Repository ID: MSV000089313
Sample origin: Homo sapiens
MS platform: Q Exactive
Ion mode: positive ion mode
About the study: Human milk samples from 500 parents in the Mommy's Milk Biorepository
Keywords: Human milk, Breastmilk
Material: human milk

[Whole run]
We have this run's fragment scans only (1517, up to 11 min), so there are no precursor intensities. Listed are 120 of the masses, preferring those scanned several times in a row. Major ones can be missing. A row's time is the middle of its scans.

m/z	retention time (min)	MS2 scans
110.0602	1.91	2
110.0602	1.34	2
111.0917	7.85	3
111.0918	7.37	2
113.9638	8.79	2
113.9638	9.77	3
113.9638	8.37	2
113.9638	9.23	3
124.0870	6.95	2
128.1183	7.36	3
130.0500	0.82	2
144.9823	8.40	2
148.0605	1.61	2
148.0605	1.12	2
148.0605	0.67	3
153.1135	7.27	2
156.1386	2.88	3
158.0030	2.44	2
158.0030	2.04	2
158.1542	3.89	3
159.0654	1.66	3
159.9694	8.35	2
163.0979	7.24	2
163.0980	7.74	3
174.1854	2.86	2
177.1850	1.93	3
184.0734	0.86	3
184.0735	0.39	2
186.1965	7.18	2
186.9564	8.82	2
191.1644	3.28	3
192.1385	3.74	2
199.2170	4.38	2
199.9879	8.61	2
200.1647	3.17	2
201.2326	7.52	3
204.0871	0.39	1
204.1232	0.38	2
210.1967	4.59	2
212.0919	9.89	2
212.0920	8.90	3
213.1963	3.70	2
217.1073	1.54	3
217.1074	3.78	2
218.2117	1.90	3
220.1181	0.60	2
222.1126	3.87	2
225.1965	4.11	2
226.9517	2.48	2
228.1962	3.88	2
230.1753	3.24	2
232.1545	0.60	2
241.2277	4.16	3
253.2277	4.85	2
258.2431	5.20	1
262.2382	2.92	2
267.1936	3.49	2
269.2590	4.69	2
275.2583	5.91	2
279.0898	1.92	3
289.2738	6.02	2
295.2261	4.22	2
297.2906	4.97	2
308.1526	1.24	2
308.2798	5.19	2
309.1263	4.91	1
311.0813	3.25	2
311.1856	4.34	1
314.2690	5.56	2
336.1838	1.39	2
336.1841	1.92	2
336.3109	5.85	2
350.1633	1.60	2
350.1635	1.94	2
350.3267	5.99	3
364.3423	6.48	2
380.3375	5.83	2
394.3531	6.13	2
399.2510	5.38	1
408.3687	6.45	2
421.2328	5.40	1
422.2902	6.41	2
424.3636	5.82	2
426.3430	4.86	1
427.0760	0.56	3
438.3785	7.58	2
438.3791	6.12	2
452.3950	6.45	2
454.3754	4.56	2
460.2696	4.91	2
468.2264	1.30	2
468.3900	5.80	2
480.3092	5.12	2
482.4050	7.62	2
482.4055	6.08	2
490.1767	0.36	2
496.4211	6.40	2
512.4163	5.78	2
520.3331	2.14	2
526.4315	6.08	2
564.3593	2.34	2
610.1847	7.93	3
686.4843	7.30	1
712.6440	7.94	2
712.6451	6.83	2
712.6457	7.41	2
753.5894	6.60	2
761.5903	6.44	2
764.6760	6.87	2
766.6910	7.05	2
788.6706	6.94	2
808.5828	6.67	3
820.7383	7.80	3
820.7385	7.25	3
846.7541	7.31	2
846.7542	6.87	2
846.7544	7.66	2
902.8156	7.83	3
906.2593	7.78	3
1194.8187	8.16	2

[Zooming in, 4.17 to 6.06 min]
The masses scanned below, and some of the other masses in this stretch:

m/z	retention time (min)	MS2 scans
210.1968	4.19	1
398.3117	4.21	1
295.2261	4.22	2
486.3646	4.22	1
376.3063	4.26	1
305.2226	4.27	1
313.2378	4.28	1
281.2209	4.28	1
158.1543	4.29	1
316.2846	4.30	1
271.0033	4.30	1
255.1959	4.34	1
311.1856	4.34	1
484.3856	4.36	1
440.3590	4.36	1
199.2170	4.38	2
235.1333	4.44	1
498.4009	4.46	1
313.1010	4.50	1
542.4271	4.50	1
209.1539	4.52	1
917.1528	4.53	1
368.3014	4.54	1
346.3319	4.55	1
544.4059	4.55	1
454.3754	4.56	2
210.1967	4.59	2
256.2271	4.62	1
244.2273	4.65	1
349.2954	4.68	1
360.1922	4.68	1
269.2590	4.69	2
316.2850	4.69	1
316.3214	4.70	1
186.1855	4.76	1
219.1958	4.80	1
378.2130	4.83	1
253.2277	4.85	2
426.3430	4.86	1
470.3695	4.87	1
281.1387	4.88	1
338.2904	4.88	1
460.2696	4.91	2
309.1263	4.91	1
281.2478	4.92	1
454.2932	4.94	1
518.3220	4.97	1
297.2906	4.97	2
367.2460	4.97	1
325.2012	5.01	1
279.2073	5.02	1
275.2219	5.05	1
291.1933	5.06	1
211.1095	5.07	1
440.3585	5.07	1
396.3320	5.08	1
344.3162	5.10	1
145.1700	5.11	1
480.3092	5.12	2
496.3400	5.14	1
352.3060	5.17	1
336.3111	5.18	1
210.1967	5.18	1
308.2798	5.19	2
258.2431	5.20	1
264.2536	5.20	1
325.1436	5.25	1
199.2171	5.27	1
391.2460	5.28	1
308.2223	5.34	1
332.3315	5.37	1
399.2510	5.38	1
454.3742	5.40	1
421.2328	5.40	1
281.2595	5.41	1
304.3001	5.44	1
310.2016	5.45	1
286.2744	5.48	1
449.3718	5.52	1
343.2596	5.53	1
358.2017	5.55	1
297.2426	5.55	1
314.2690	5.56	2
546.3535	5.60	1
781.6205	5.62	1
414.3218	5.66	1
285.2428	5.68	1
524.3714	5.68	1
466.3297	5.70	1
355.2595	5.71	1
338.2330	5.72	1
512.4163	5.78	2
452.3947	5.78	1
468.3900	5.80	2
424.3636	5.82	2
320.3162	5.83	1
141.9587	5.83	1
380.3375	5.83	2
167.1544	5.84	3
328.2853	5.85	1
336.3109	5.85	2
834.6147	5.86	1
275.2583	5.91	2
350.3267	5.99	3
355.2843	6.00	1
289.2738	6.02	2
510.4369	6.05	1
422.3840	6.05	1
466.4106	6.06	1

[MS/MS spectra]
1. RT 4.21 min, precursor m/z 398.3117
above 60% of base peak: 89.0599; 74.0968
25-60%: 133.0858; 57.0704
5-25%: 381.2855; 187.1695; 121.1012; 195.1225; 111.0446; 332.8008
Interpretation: Precursor loses NH3 to 381.2855. Low-mass fragments fit 133.0858 C6H13O3+, 121.1012 C9H13+, 111.0446 C6H7O2+, 89.0599 C4H9O2+, 74.0968 C4H12N+. Often a marker: 133.0858 (polyethylene glycol unit), 89.0599 (polyethylene glycol unit); isomers are possible.

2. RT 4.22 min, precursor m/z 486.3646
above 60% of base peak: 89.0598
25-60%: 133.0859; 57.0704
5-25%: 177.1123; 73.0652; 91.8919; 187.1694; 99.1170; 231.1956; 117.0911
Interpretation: [M+NH4]+ of C23H48O9; best candidate, uncertain: CCCCCCCOCCOCCOCCOCCOCCOCCOCCOCCO. (p = 0.52). Class: Organooxygen compounds.
Fragment ions: 57.0704 C4H9+; 73.0652 C4H9O+; 89.0598 C4H9O2+; 99.1170 C7H15+; 117.0911 C6H13O2+; 133.0859 C6H13O3+; 177.1123 C8H17O4+; 187.1694 C11H23O2+; 231.1956 C13H27O3+
Structure candidates for C23H48O9 [M+NH4]+, most likely first: CCCCCCCOCCOCCOCCOCCOCCOCCOCCOCCO (52%); CCC(C)CCCOCCOCCOCCOCCOCCOCCOCCOCCO (3%); something else (45%)

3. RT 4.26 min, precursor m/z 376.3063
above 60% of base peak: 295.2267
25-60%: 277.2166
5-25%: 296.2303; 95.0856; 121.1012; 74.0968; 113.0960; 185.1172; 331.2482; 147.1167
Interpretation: Ion formula probably C20H42NO5+. (p = 0.59).
Fragment ions: 95.0856 C7H11+; 113.0960 C7H13O+; 121.1012 C9H13+; 147.1167 C11H15+; 185.1172 C10H17O3+; 277.2166 C18H29O2+; 295.2267 C18H31O3+; 331.2482 C18H35O5+ loss of C2H7N
Structure candidates for C20H38O5 [M+NH4]+, most likely first: ethyl 11-(2-butyl-1,3-dioxolan-2-yl)-3-hydroxyundecanoate, CCCCC1(CCCCCCCCC(O)CC(=O)OCC)OCCO1 (7%); ethyl 3-hydroxy-10-(2-pentyl-1,3-dioxolan-2-yl)decanoate, CCCCCC1(CCCCCCCC(O)CC(=O)OCC)OCCO1 (5%); 9,13-dihydroxy-12-ethoxy-10-octadecenoic acid, CCCCCC(O)C(C=CC(O)CCCCCCCC(=O)O)OCC (5%); something else (83%)

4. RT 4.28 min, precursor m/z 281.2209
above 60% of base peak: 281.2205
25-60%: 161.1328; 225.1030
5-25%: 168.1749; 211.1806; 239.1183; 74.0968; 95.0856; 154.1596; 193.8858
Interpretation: Low-mass fragments fit 168.1749 C11H22N+, 161.1328 C12H17+, 154.1596 C10H20N+, 95.0856 C7H11+, 74.0968 C4H12N+.

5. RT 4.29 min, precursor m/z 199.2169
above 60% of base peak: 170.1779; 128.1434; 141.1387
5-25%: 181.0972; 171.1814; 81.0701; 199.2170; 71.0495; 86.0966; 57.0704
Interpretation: Ranked ion formulas (unconfirmed): C12H27N2+ 0.73. Top candidate: [M+H]+ of C12H26N2. Under C12H27N2+: peaks explained: 141.1387 C8H17N2+, 128.1434 C8H18N+, 86.0966 C5H12N+, 81.0701 C6H9+, 57.0704 C4H9+.

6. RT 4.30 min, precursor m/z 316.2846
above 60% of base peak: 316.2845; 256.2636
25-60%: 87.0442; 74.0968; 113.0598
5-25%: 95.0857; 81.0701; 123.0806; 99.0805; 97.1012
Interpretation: Ion formula probably C18H38NO3+. (p = 0.65).
Fragment ions: 74.0968 C4H12N+; 81.0701 C6H9+; 87.0442 C4H7O2+; 95.0857 C7H11+; 97.1012 C7H13+; 99.0805 C6H11O+; 113.0598 C6H9O2+; 123.0806 C8H11O+; 256.2636 C16H34NO+ loss of C2H4O2; 316.2845 precursor

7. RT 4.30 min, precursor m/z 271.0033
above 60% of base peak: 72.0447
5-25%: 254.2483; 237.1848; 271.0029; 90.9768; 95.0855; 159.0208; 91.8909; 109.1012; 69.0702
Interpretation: C10H11N2OS3+; most likely C10H10N2OS3 as [M+H]+. No structure assigned. (p = 0.84).
Fragment ions: 72.0447 C3H6NO+; 271.0029 precursor
Structure candidates for C10H10N2OS3 [M+H]+, most likely first: CN(C)C(=O)SSc1nc2ccccc2s1 (in silico) (20%); something else (80%)

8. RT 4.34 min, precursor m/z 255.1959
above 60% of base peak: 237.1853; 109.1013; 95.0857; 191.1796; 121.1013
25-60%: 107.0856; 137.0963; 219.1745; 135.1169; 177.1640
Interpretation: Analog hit: 8-hydroxy-8-(3-octyloxiran-2-yl)octanoic acid | CCCCCCCCC1OC1C(O)CCCCCCC(=O)O | [M+H-H2O]+ | delta -42.0470 | -C3H6. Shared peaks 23, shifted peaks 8. That gives C15H27O3+. The scaffold is a hypothesis.
Fragment ions: 95.0857 C7H11+; 107.0856 C8H11+; 109.1013 C8H13+; 121.1013 C9H13+; 135.1169 C10H15+; 137.0963 C9H13O+; 191.1796 C14H23+ loss of CH2O2 + H2O; 219.1745 C15H23O+ loss of 2 H2O; 237.1853 C15H25O2+ loss of H2O

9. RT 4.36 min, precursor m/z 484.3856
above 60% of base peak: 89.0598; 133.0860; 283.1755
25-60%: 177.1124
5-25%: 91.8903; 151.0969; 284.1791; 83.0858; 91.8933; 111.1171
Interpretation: C24H54NO8+; most likely C24H50O8 as [M+NH4]+. No structure assigned. (p = 0.94).
Fragment ions: 83.0858 C6H11+; 89.0598 C4H9O2+; 111.1171 C8H15+; 133.0860 C6H13O3+; 151.0969 C6H15O4+; 177.1124 C8H17O4+; 283.1755 C12H27O7+
Structure candidates for C24H50O8 [M+NH4]+, most likely first: OCCCCCCCCCCCCOCCOCCOCCOCCOCCOCCO (26%); CCCCCCCCCCC(O)COCCOCCOCCOCCOCCOCCO (6%); something else (68%)

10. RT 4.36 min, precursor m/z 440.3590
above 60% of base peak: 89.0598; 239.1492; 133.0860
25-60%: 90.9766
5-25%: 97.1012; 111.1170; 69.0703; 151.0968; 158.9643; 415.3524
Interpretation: C22H50NO7+; most likely C22H46O7 as [M+NH4]+. No structure assigned. (p = 0.93).
Fragment ions: 69.0703 C5H9+; 89.0598 C4H9O2+; 97.1012 C7H13+; 111.1170 C8H15+; 133.0860 C6H13O3+; 151.0968 C6H15O4+; 239.1492 C10H23O6+
Structure candidates for C22H46O7 [M+NH4]+, most likely first: OCCCCCCCCCCCCOCCOCCOCCOCCOCCO (21%); CCCCCCCCCCC(O)COCCOCCOCCOCCOCCO (5%); something else (74%)

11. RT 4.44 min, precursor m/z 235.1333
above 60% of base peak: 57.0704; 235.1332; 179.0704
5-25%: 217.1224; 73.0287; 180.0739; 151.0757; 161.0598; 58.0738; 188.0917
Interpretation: C14H19O3+; most likely C14H18O3 as [M+H]+. No structure assigned. (p = 0.92).
Fragment ions: 57.0704 C4H9+; 73.0287 C3H5O2+; 151.0757 C9H11O2+ loss of C5H8O; 161.0598 C10H9O2+ loss of C4H10O; 179.0704 C10H11O3+ loss of C4H8; 217.1224 C14H17O2+ loss of H2O; 235.1332 precursor
Structure candidates for C14H18O3 [M+H]+, most likely first: 7-tert-butyl-5,8-dihydroxy-3,4-dihydro-2H-naphthalen-1-one, CC(C)(C)c1cc(O)c2c(c1O)C(=O)CCC2 (9%); 1-(3-acetyl-5-tert-butyl-2-hydroxyphenyl)ethanone, CC(=O)c1cc(C(C)(C)C)cc(C(C)=O)c1O (4%); CC(C)(C)c1cc(C(=O)O)c(O)c2c1CCC2 (4%); something else (83%)

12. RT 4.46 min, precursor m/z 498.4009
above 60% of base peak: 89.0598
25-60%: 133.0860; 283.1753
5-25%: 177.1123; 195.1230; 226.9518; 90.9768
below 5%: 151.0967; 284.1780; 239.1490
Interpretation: Ion formula probably C25H56NO8+. (p = 0.67).
Fragment ions: 89.0598 C4H9O2+; 133.0860 C6H13O3+; 151.0967 C6H15O4+; 177.1123 C8H17O4+; 195.1230 C8H19O5+; 239.1490 C10H23O6+; 283.1753 C12H27O7+
Structure candidates for C25H52O8 [M+NH4]+, most likely first: OCCCCCCCCCCCCCOCCOCCOCCOCCOCCOCCO (in silico) (9%); CCCCCCCCCCCC(O)COCCOCCOCCOCCOCCOCCO (in silico) (3%); something else (88%)

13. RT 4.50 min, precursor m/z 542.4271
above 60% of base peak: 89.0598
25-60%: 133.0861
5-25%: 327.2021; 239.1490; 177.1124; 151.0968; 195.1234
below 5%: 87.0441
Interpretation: C27H60NO9+; most likely C27H56O9 as [M+NH4]+. No structure assigned. (p = 0.82).
Fragment ions: 87.0441 C4H7O2+; 89.0598 C4H9O2+; 133.0861 C6H13O3+; 151.0968 C6H15O4+; 177.1124 C8H17O4+; 195.1234 C8H19O5+; 239.1490 C10H23O6+; 327.2021 C14H31O8+
Structure candidates for C27H56O9 [M+NH4]+, most likely first: CCCCCCCCCCCOCCOCCOCCOCCOCCOCCOCCOCCO (13%); something else (87%)

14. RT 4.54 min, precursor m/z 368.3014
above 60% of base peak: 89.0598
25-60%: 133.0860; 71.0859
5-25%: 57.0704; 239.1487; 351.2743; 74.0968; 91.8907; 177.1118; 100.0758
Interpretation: C18H42NO6+; most likely C18H38O6 as [M+NH4]+. No structure assigned. (p = 0.96). Class: Organooxygen compounds.
Fragment ions: 57.0704 C4H9+; 71.0859 C5H11+; 89.0598 C4H9O2+; 133.0860 C6H13O3+; 177.1118 C8H17O4+; 239.1487 C10H23O6+; 351.2743 C18H39O6+ loss of NH3
Structure candidates for C18H38O6 [M+NH4]+, most likely first: 3,6,9,12,15-Pentaoxatricosan-1-ol, CCCCCCCCOCCOCCOCCOCCOCCO (29%); CCC(C)CCCCOCCOCCOCCOCCOCCO (11%); something else (60%)

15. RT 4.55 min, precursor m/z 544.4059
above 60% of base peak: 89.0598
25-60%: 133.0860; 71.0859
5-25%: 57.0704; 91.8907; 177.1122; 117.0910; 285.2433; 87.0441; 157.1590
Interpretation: [M+NH4]+ of C26H54O10; best candidate, uncertain: CCCCCCCCOCCOCCOCCOCCOCCOCCOCCOCCOCCO. (p = 0.55). Class: Organooxygen compounds.
Fragment ions: 57.0704 C4H9+; 71.0859 C5H11+; 87.0441 C4H7O2+; 89.0598 C4H9O2+; 117.0910 C6H13O2+; 133.0860 C6H13O3+; 157.1590 C10H21O+; 177.1122 C8H17O4+; 285.2433 C17H33O3+
Structure candidates for C26H54O10 [M+NH4]+, most likely first: CCCCCCCCOCCOCCOCCOCCOCCOCCOCCOCCOCCO (55%); CCCCC(CC)COCCOCCOCCOCCOCCOCCOCCOCCOCCO (7%); something else (38%)

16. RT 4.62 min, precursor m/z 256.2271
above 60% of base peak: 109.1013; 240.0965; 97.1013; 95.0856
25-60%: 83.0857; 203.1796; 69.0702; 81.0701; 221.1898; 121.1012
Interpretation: C15H30NO2+; most likely C15H26O2 as [M+NH4]+. No structure assigned. (p = 0.89).
Fragment ions: 69.0702 C5H9+; 81.0701 C6H9+; 83.0857 C6H11+; 95.0856 C7H11+; 97.1013 C7H13+; 109.1013 C8H13+; 121.1012 C9H13+; 203.1796 C15H23+ loss of 2 H2O + NH3; 221.1898 C15H25O+ loss of H2O + NH3

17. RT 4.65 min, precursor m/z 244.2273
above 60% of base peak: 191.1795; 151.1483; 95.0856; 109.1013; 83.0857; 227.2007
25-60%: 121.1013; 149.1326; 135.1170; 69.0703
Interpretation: Composition C14H30NO2+; not identified further. (p = 1.00).
Fragment ions: 69.0703 C5H9+; 83.0857 C6H11+; 95.0856 C7H11+; 109.1013 C8H13+; 121.1013 C9H13+; 149.1326 C11H17+; 151.1483 C11H19+; 191.1795 C14H23+ loss of 2 H2O + NH3; 227.2007 C14H27O2+ loss of NH3

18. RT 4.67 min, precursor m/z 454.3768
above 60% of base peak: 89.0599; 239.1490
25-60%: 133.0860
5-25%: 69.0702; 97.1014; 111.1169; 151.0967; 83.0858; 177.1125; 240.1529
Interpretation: Low-mass fragments fit 151.0967 C6H15O4+, 133.0860 C6H13O3+, 111.1169 C8H15+, 97.1014 C7H13+, 89.0599 C4H9O2+, 83.0858 C6H11+, 69.0702 C5H9+. Often a marker: 133.0860 (polyethylene glycol unit), 89.0599 (polyethylene glycol unit); isomers are possible.

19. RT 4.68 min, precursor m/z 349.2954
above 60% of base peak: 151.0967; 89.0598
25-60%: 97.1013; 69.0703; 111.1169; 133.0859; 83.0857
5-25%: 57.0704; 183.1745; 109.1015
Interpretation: [M+H]+ of C19H40O5; a weak lead is 2-[2-[2-(2-undecoxyethoxy)ethoxy]ethoxy]ethanol, CCCCCCCCCCCOCCOCCOCCOCCO or something close to it. (p = 0.51).
Fragment ions: 57.0704 C4H9+; 69.0703 C5H9+; 83.0857 C6H11+; 97.1013 C7H13+; 109.1015 C8H13+; 111.1169 C8H15+; 151.0967 C6H15O4+; 183.1745 C12H23O+

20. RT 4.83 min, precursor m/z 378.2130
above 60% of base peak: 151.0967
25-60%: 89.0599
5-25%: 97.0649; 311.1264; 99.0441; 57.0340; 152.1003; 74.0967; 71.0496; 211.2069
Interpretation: Ranked ion formulas (unconfirmed): C17H32NO8+ 0.70. Under C17H32NO8+: fragment formulas: 211.2069 C14H27O+, 151.0967 C6H15O4+, 99.0441 C5H7O2+, 97.0649 C6H9O+, 89.0599 C4H9O2+, 71.0496 C4H7O+, 57.0340 C3H5O+.

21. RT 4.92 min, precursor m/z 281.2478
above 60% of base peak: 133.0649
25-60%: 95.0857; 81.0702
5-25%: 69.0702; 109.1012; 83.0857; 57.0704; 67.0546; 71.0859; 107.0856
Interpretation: Composition C18H33O2+; not identified further. (p = 1.00).
Fragment ions: 57.0704 C4H9+; 67.0546 C5H7+; 69.0702 C5H9+; 71.0859 C5H11+; 81.0702 C6H9+; 83.0857 C6H11+; 95.0857 C7H11+; 107.0856 C8H11+; 109.1012 C8H13+

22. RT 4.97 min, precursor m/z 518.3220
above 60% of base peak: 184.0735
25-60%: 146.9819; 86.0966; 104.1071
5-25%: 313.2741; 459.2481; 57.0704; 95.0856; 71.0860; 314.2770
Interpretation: Composition C24H50NNaO7P+; not identified further. (p = 1.00). Class: Glycerophospholipids.
Fragment ions: 57.0704 C4H9+; 71.0860 C5H11+; 86.0966 C5H12N+; 95.0856 C7H11+; 104.1071 C5H14NO+; 146.9819 C2H5NaO4P+; 313.2741 C19H37O3+; 459.2481 C21H41NaO7P+ loss of C3H9N

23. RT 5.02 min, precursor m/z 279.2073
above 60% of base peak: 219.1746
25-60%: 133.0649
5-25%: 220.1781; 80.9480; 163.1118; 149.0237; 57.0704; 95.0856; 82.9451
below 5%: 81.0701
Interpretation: C16H27N2O2+; most likely C16H26N2O2 as [M+H]+. No structure assigned. (p = 0.96). Class: Benzene and substituted derivatives.
Fragment ions: 57.0704 C4H9+; 81.0701 C6H9+; 95.0856 C7H11+; 133.0649 C9H9O+; 163.1118 C11H15O+; 219.1746 C15H23O+ loss of CH4N2O
Structure candidates for C16H26N2O2 [M+H]+, most likely first: (3,5-ditert-butyl-4-hydroxyphenyl)methylurea, CC(C)(C)c1cc(CNC(N)=O)cc(C(C)(C)C)c1O (33%); CN(Cc1cc(C(C)(C)C)c(O)c(C(C)(C)C)c1)N=O (in silico) (5%); something else (62%)

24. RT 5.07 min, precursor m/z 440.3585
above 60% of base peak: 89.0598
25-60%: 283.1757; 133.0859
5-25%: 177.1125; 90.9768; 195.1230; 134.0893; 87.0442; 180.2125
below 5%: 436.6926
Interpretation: C22H50NO7+; most likely C22H46O7 as [M+NH4]+. No structure assigned. (p = 0.96). Class: Organooxygen compounds.
Fragment ions: 87.0442 C4H7O2+; 89.0598 C4H9O2+; 133.0859 C6H13O3+; 177.1125 C8H17O4+; 195.1230 C8H19O5+; 283.1757 C12H27O7+
Structure candidates for C22H46O7 [M+NH4]+, most likely first: CCCCCCCCC(C)OCCOCCOCCOCCOCCOCCO (in silico) (10%); CCCCCC(CCCC)OCCOCCOCCOCCOCCOCCO (8%); CCCCCCC(CCC)OCCOCCOCCOCCOCCOCCO (6%); CCCCCCCCCCOCCOCCOCCOCCOCCOCCO (4%); CCCCCCCC(CC)OCCOCCOCCOCCOCCOCCO (in silico) (4%); something else (68%)

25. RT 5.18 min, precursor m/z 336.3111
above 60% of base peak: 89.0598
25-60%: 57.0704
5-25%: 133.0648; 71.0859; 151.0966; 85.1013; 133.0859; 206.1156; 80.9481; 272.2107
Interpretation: [M+NH4]+ of C18H38O4; probably Triethylene Glycol Monododecyl Ether, CCCCCCCCCCCCOCCOCCOCCO or a near isomer. (p = 0.71). Class: Organooxygen compounds.
Fragment ions: 57.0704 C4H9+; 71.0859 C5H11+; 85.1013 C6H13+; 151.0966 C6H15O4+

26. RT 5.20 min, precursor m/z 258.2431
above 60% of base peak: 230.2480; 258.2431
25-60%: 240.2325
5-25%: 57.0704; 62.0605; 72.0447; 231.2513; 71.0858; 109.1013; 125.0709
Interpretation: Composition C15H32NO2+; not identified further. (p = 1.00).
Fragment ions: 57.0704 C4H9+; 62.0605 C2H8NO+; 71.0858 C5H11+; 72.0447 C3H6NO+; 109.1013 C8H13+; 230.2480 C14H32NO+ loss of CO; 240.2325 C15H30NO+ loss of H2O; 258.2431 precursor

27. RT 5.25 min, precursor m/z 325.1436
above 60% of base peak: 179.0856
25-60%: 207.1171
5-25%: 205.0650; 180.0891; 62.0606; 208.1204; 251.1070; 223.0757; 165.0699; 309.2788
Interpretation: C20H21O4+; most likely C20H20O4 as [M+H]+. No structure assigned. (p = 0.94).
Fragment ions: 165.0699 C13H9+; 179.0856 C14H11+; 205.0650 C15H9O+; 207.1171 C16H15+; 223.0757 C15H11O2+; 251.1070 C17H15O2+ loss of C3H6O2

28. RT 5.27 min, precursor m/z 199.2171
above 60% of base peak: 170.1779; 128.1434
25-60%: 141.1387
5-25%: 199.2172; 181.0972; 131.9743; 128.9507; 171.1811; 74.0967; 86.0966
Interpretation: Ranked ion formulas (unconfirmed): C12H27N2+ 0.68. Top candidate: [M+H]+ of C12H26N2. Under C12H27N2+: assigned ions: 141.1387 C8H17N2+, 128.1434 C8H18N+, 86.0966 C5H12N+, 74.0967 C4H12N+.

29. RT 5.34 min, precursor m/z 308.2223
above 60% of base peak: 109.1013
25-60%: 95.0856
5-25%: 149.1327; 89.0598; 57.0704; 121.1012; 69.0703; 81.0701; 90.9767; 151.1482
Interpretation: Composition C18H30NO3+; not identified further. (p = 0.98).
Fragment ions: 57.0704 C4H9+; 69.0703 C5H9+; 81.0701 C6H9+; 95.0856 C7H11+; 109.1013 C8H13+; 121.1012 C9H13+; 149.1327 C11H17+; 151.1482 C11H19+

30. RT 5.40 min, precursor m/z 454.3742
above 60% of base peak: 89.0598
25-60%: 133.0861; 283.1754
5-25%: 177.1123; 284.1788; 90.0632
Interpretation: C23H52NO7+; most likely C23H48O7 as [M+NH4]+. No structure assigned. (p = 0.96). Class: Organooxygen compounds.
Fragment ions: 89.0598 C4H9O2+; 133.0861 C6H13O3+; 177.1123 C8H17O4+; 283.1754 C12H27O7+
Structure candidates for C23H48O7 [M+NH4]+, most likely first: CCCCCCCCCCCOCCOCCOCCOCCOCCOCCO (13%); CCCCCCCCCC(C)OCCOCCOCCOCCOCCOCCO (in silico) (11%); CCCCCCC(CCCC)OCCOCCOCCOCCOCCOCCO (3%); CCCCCCCCC(CC)OCCOCCOCCOCCOCCOCCO (in silico) (3%); something else (70%)

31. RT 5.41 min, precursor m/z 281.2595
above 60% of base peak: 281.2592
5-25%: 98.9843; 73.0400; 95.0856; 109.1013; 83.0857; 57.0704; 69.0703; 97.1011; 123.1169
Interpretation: Low-mass fragments fit 123.1169 C9H15+, 109.1013 C8H13+, 97.1011 C7H13+, 95.0856 C7H11+, 83.0857 C6H11+, 73.0400 C2H5N2O+, 69.0703 C5H9+, 57.0704 C4H9+.

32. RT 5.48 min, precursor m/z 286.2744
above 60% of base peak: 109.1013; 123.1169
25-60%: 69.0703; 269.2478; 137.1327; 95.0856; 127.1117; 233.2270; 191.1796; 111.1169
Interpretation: C17H36NO2+; most likely C17H32O2 as [M+NH4]+. No structure assigned. (p = 0.96).
Fragment ions: 69.0703 C5H9+; 95.0856 C7H11+; 109.1013 C8H13+; 111.1169 C8H15+; 123.1169 C9H15+; 127.1117 C8H15O+; 137.1327 C10H17+; 191.1796 C14H23+; 233.2270 C17H29+ loss of 2 H2O + NH3; 269.2478 C17H33O2+ loss of NH3

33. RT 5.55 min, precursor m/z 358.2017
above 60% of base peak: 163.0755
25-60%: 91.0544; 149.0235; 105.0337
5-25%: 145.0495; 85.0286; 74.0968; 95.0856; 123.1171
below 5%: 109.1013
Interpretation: Ion formula probably C21H28NO4+. (p = 0.75).
Fragment ions: 85.0286 C4H5O2+; 91.0544 C7H7+; 95.0856 C7H11+; 105.0337 C7H5O+; 109.1013 C8H13+; 123.1171 C9H15+; 145.0495 C6H9O4+; 149.0235 C8H5O3+; 163.0755 C10H11O2+

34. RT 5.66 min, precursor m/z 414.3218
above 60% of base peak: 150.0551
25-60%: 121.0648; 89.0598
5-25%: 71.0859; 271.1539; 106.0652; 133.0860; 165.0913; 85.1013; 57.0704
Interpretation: Composition C23H44NO5+; not identified further. (p = 0.95). Class: Phenol ethers.
Fragment ions: 57.0704 C4H9+; 71.0859 C5H11+; 85.1013 C6H13+; 121.0648 C8H9O+; 150.0551 C8H8NO2+; 165.0913 C10H13O2+; 271.1539 C14H23O5+

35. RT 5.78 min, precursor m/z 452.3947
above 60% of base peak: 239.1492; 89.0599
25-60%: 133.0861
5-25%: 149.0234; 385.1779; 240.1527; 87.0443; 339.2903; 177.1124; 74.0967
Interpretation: C24H54NO6+; most likely C24H50O6 as [M+NH4]+. No structure assigned. (p = 0.93). Class: Organooxygen compounds.
Fragment ions: 87.0443 C4H7O2+; 239.1492 C10H23O6+; 339.2903 C21H39O3+

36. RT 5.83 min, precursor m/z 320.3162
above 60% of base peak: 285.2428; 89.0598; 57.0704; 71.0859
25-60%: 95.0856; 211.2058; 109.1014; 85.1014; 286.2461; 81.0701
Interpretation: Ion formula probably C18H42NO3+. This spectrum alone may not be enough to confirm it. (p = 0.67).
Fragment ions: 57.0704 C4H9+; 71.0859 C5H11+; 81.0701 C6H9+; 85.1014 C6H13+; 95.0856 C7H11+; 109.1014 C8H13+
Structure candidates for C18H38O3 [M+NH4]+, most likely first: 2-(2-tetradecoxyethoxy)ethanol, CCCCCCCCCCCCCCOCCOCCO (33%); something else (67%)

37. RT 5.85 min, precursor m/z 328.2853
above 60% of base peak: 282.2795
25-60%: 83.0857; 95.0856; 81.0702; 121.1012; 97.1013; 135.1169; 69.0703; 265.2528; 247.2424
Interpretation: Composition C19H38NO3+; not identified further. (p = 1.00).
Fragment ions: 69.0703 C5H9+; 81.0702 C6H9+; 83.0857 C6H11+; 95.0856 C7H11+; 97.1013 C7H13+; 121.1012 C9H13+; 135.1169 C10H15+; 247.2424 C18H31+; 265.2528 C18H33O+ loss of CH5NO2; 282.2795 C18H36NO+ loss of CH2O2

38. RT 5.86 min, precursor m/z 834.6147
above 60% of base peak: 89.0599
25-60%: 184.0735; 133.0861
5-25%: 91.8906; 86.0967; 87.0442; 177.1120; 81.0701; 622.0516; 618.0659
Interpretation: Low-mass fragments fit 133.0861 C6H13O3+, 89.0599 C4H9O2+, 87.0442 C4H7O2+, 86.0967 C5H12N+, 81.0701 C6H9+. Often a marker: 133.0861 (polyethylene glycol unit), 89.0599 (polyethylene glycol unit); isomers are possible.

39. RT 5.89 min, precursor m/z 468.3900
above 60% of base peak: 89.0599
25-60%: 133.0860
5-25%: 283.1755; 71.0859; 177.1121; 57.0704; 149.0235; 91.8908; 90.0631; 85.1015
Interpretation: [M+NH4]+ of C24H50O7; a weak lead is Hexaethylene glycol monododecyl ether, CCCCCCCCCCCCOCCOCCOCCOCCOCCOCCO or something close to it. (p = 0.60).
Fragment ions: 57.0704 C4H9+; 71.0859 C5H11+; 85.1015 C6H13+; 283.1755 C12H27O7+

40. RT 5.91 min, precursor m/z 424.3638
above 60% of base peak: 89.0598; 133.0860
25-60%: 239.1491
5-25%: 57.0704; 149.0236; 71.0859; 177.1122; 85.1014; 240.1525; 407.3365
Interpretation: [M+NH4]+ of C22H46O6; probably Laureth-5, CCCCCCCCCCCCOCCOCCOCCOCCOCCO or a near isomer. (p = 0.77). Class: Organooxygen compounds.
Fragment ions: 57.0704 C4H9+; 71.0859 C5H11+; 85.1014 C6H13+; 239.1491 C10H23O6+; 407.3365 C22H47O6+ loss of NH3
Structure candidates for C22H46O6 [M+NH4]+, most likely first: Laureth-5, CCCCCCCCCCCCOCCOCCOCCOCCOCCO (48%); CCCCCCCCCCC(C)OCCOCCOCCOCCOCCO (17%); CCCCCCCCCC(CC)OCCOCCOCCOCCOCCO (9%); CCCCCCCC(CCCC)OCCOCCOCCOCCOCCO (4%); something else (22%)

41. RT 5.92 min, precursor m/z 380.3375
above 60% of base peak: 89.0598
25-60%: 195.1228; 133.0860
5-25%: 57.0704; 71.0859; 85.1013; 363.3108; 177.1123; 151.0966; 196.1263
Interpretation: [M+NH4]+ of C20H42O5; probably 3,6,9,12-Tetraoxatetracosan-1-ol, CCCCCCCCCCCCOCCOCCOCCOCCO or a near isomer. (p = 0.80). Class: Organooxygen compounds.
Fragment ions: 57.0704 C4H9+; 71.0859 C5H11+; 85.1013 C6H13+; 151.0966 C6H15O4+; 195.1228 C8H19O5+; 363.3108 C20H43O5+ loss of NH3

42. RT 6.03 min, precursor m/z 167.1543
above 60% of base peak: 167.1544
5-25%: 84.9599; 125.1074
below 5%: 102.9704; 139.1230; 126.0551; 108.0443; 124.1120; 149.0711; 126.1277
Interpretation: Ion formula probably C10H19N2+. May be an in-source fragment.

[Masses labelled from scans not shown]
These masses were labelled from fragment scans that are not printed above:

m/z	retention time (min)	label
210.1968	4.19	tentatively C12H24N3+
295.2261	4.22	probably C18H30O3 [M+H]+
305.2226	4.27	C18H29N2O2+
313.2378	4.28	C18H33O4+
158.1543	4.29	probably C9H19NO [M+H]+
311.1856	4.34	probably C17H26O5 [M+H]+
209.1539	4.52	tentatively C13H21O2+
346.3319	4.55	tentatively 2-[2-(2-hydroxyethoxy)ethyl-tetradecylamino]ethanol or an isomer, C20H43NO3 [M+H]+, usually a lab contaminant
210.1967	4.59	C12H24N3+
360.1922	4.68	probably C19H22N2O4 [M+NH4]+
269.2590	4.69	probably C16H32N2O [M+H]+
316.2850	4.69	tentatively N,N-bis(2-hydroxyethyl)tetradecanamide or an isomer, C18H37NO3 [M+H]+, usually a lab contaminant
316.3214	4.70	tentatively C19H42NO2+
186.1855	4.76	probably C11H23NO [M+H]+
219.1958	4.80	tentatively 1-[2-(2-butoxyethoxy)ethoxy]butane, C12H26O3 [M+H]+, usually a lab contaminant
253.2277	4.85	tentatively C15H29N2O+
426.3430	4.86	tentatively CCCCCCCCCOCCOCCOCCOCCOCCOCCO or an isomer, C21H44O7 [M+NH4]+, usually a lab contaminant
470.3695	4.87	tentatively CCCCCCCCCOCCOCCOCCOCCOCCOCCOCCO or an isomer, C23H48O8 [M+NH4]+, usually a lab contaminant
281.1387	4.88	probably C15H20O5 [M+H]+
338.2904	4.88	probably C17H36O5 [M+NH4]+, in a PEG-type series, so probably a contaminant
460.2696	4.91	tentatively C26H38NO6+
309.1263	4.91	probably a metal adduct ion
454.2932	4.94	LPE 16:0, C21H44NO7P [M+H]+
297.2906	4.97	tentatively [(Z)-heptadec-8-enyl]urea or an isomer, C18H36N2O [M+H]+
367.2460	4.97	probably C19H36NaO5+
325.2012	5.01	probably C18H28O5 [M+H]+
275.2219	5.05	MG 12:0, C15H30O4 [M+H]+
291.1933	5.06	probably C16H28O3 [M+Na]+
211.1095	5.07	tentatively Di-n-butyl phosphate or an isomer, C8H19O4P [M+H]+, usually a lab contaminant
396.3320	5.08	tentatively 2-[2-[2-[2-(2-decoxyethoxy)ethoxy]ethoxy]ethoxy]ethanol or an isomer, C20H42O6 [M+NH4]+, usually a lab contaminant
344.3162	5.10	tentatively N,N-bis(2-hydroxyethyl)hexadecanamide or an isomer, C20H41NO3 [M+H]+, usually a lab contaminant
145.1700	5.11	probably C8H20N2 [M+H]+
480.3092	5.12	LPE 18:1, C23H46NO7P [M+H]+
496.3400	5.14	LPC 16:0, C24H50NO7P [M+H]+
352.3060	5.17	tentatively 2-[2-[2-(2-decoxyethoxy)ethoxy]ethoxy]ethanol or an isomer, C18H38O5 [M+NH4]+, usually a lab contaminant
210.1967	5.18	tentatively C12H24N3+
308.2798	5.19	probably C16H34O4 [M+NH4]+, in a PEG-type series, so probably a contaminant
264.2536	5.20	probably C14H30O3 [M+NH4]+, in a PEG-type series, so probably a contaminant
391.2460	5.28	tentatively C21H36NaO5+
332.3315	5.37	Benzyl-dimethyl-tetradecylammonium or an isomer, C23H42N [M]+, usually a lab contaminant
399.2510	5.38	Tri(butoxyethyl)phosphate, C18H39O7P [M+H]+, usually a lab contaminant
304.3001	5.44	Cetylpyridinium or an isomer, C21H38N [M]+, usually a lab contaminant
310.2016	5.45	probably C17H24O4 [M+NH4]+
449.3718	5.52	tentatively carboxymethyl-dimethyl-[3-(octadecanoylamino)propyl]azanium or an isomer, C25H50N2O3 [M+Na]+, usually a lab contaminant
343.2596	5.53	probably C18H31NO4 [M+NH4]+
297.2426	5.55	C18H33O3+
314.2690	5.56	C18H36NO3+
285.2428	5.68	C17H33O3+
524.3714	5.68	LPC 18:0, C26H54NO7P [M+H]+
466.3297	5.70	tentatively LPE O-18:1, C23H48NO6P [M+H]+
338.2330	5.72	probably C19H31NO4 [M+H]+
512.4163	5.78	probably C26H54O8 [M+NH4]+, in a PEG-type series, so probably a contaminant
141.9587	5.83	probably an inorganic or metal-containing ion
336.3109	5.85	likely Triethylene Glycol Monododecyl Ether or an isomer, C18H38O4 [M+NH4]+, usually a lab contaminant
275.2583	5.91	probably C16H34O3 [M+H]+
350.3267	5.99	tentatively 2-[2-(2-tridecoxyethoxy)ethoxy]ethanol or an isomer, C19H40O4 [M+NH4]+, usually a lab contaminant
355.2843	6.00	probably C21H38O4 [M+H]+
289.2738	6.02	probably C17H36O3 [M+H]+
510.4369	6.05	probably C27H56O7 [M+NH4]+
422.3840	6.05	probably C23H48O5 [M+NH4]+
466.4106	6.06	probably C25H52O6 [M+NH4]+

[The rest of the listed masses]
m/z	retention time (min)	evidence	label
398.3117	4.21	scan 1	not assigned
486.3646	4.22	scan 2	tentatively CCCCCCCOCCOCCOCCOCCOCCOCCOCCOCCO, C23H48O9 [M+NH4]+, usually a lab contaminant
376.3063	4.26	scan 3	tentatively C20H42NO5+
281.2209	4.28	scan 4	not assigned
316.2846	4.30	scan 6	tentatively C18H38NO3+
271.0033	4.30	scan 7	probably C10H10N2OS3 [M+H]+
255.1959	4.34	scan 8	C15H27O3+
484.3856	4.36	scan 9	probably C24H50O8 [M+NH4]+
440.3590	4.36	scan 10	probably C22H46O7 [M+NH4]+
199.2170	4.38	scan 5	not assigned
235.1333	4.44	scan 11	probably C14H18O3 [M+H]+
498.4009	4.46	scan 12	tentatively C25H56NO8+
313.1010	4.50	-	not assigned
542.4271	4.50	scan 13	probably C27H56O9 [M+NH4]+
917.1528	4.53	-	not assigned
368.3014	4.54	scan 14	probably C18H38O6 [M+NH4]+
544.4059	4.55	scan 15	tentatively CCCCCCCCOCCOCCOCCOCCOCCOCCOCCOCCOCCO, C26H54O10 [M+NH4]+, usually a lab contaminant
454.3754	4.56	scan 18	not assigned
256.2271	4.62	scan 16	probably C15H26O2 [M+NH4]+
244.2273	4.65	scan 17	C14H30NO2+
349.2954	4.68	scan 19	tentatively 2-[2-[2-(2-undecoxyethoxy)ethoxy]ethoxy]ethanol or an isomer, C19H40O5 [M+H]+, usually a lab contaminant
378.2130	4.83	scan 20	not assigned
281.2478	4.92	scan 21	C18H33O2+
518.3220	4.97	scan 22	C24H50NNaO7P+
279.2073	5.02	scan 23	probably C16H26N2O2 [M+H]+
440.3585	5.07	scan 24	probably C22H46O7 [M+NH4]+, in a PEG-type series, so probably a contaminant
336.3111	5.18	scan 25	likely Triethylene Glycol Monododecyl Ether or an isomer, C18H38O4 [M+NH4]+, usually a lab contaminant
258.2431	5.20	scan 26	C15H32NO2+
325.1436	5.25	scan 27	probably C20H20O4 [M+H]+
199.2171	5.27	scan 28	not assigned
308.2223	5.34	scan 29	C18H30NO3+
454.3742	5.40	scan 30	probably C23H48O7 [M+NH4]+
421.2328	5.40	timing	probably [M+Na]+ of the molecule that gives 399.2510 (Tri(butoxyethyl)phosphate), usually a lab contaminant
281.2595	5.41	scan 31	not assigned
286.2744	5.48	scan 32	probably C17H32O2 [M+NH4]+
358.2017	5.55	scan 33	tentatively C21H28NO4+
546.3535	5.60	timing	probably [M+Na]+ of the molecule that gives 524.3714 (LPC 18:0)
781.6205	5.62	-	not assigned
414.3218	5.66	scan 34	C23H44NO5+
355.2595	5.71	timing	probably [M+NH4]+ of the molecule that gives 338.2330 (C19H31NO4)
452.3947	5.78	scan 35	probably C24H50O6 [M+NH4]+
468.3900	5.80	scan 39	tentatively Hexaethylene glycol monododecyl ether or an isomer, C24H50O7 [M+NH4]+, usually a lab contaminant
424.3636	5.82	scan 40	likely Laureth-5 or an isomer, C22H46O6 [M+NH4]+, usually a lab contaminant
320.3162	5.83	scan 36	tentatively C18H42NO3+
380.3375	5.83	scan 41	likely 3,6,9,12-Tetraoxatetracosan-1-ol or an isomer, C20H42O5 [M+NH4]+, usually a lab contaminant
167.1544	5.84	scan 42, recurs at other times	tentatively C10H19N2+ (perhaps background, or a peak's tail)
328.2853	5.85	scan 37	C19H38NO3+
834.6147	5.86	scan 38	not assigned

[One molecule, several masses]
- At 5.38 min, 2 masses probably come from one molecule, Tri(butoxyethyl)phosphate (C18H39O7P), usually a lab contaminant: 399.2510 [M+H]+ and 421.2328 [M+Na]+.
- At 5.68 min, 2 masses probably come from one molecule, LPC 18:0 (C26H54NO7P): 524.3714 [M+H]+ and 546.3535 [M+Na]+.
- At 5.72 min, 2 masses probably come from one molecule, C19H31NO4: 338.2330 [M+H]+ and 355.2595 [M+NH4]+.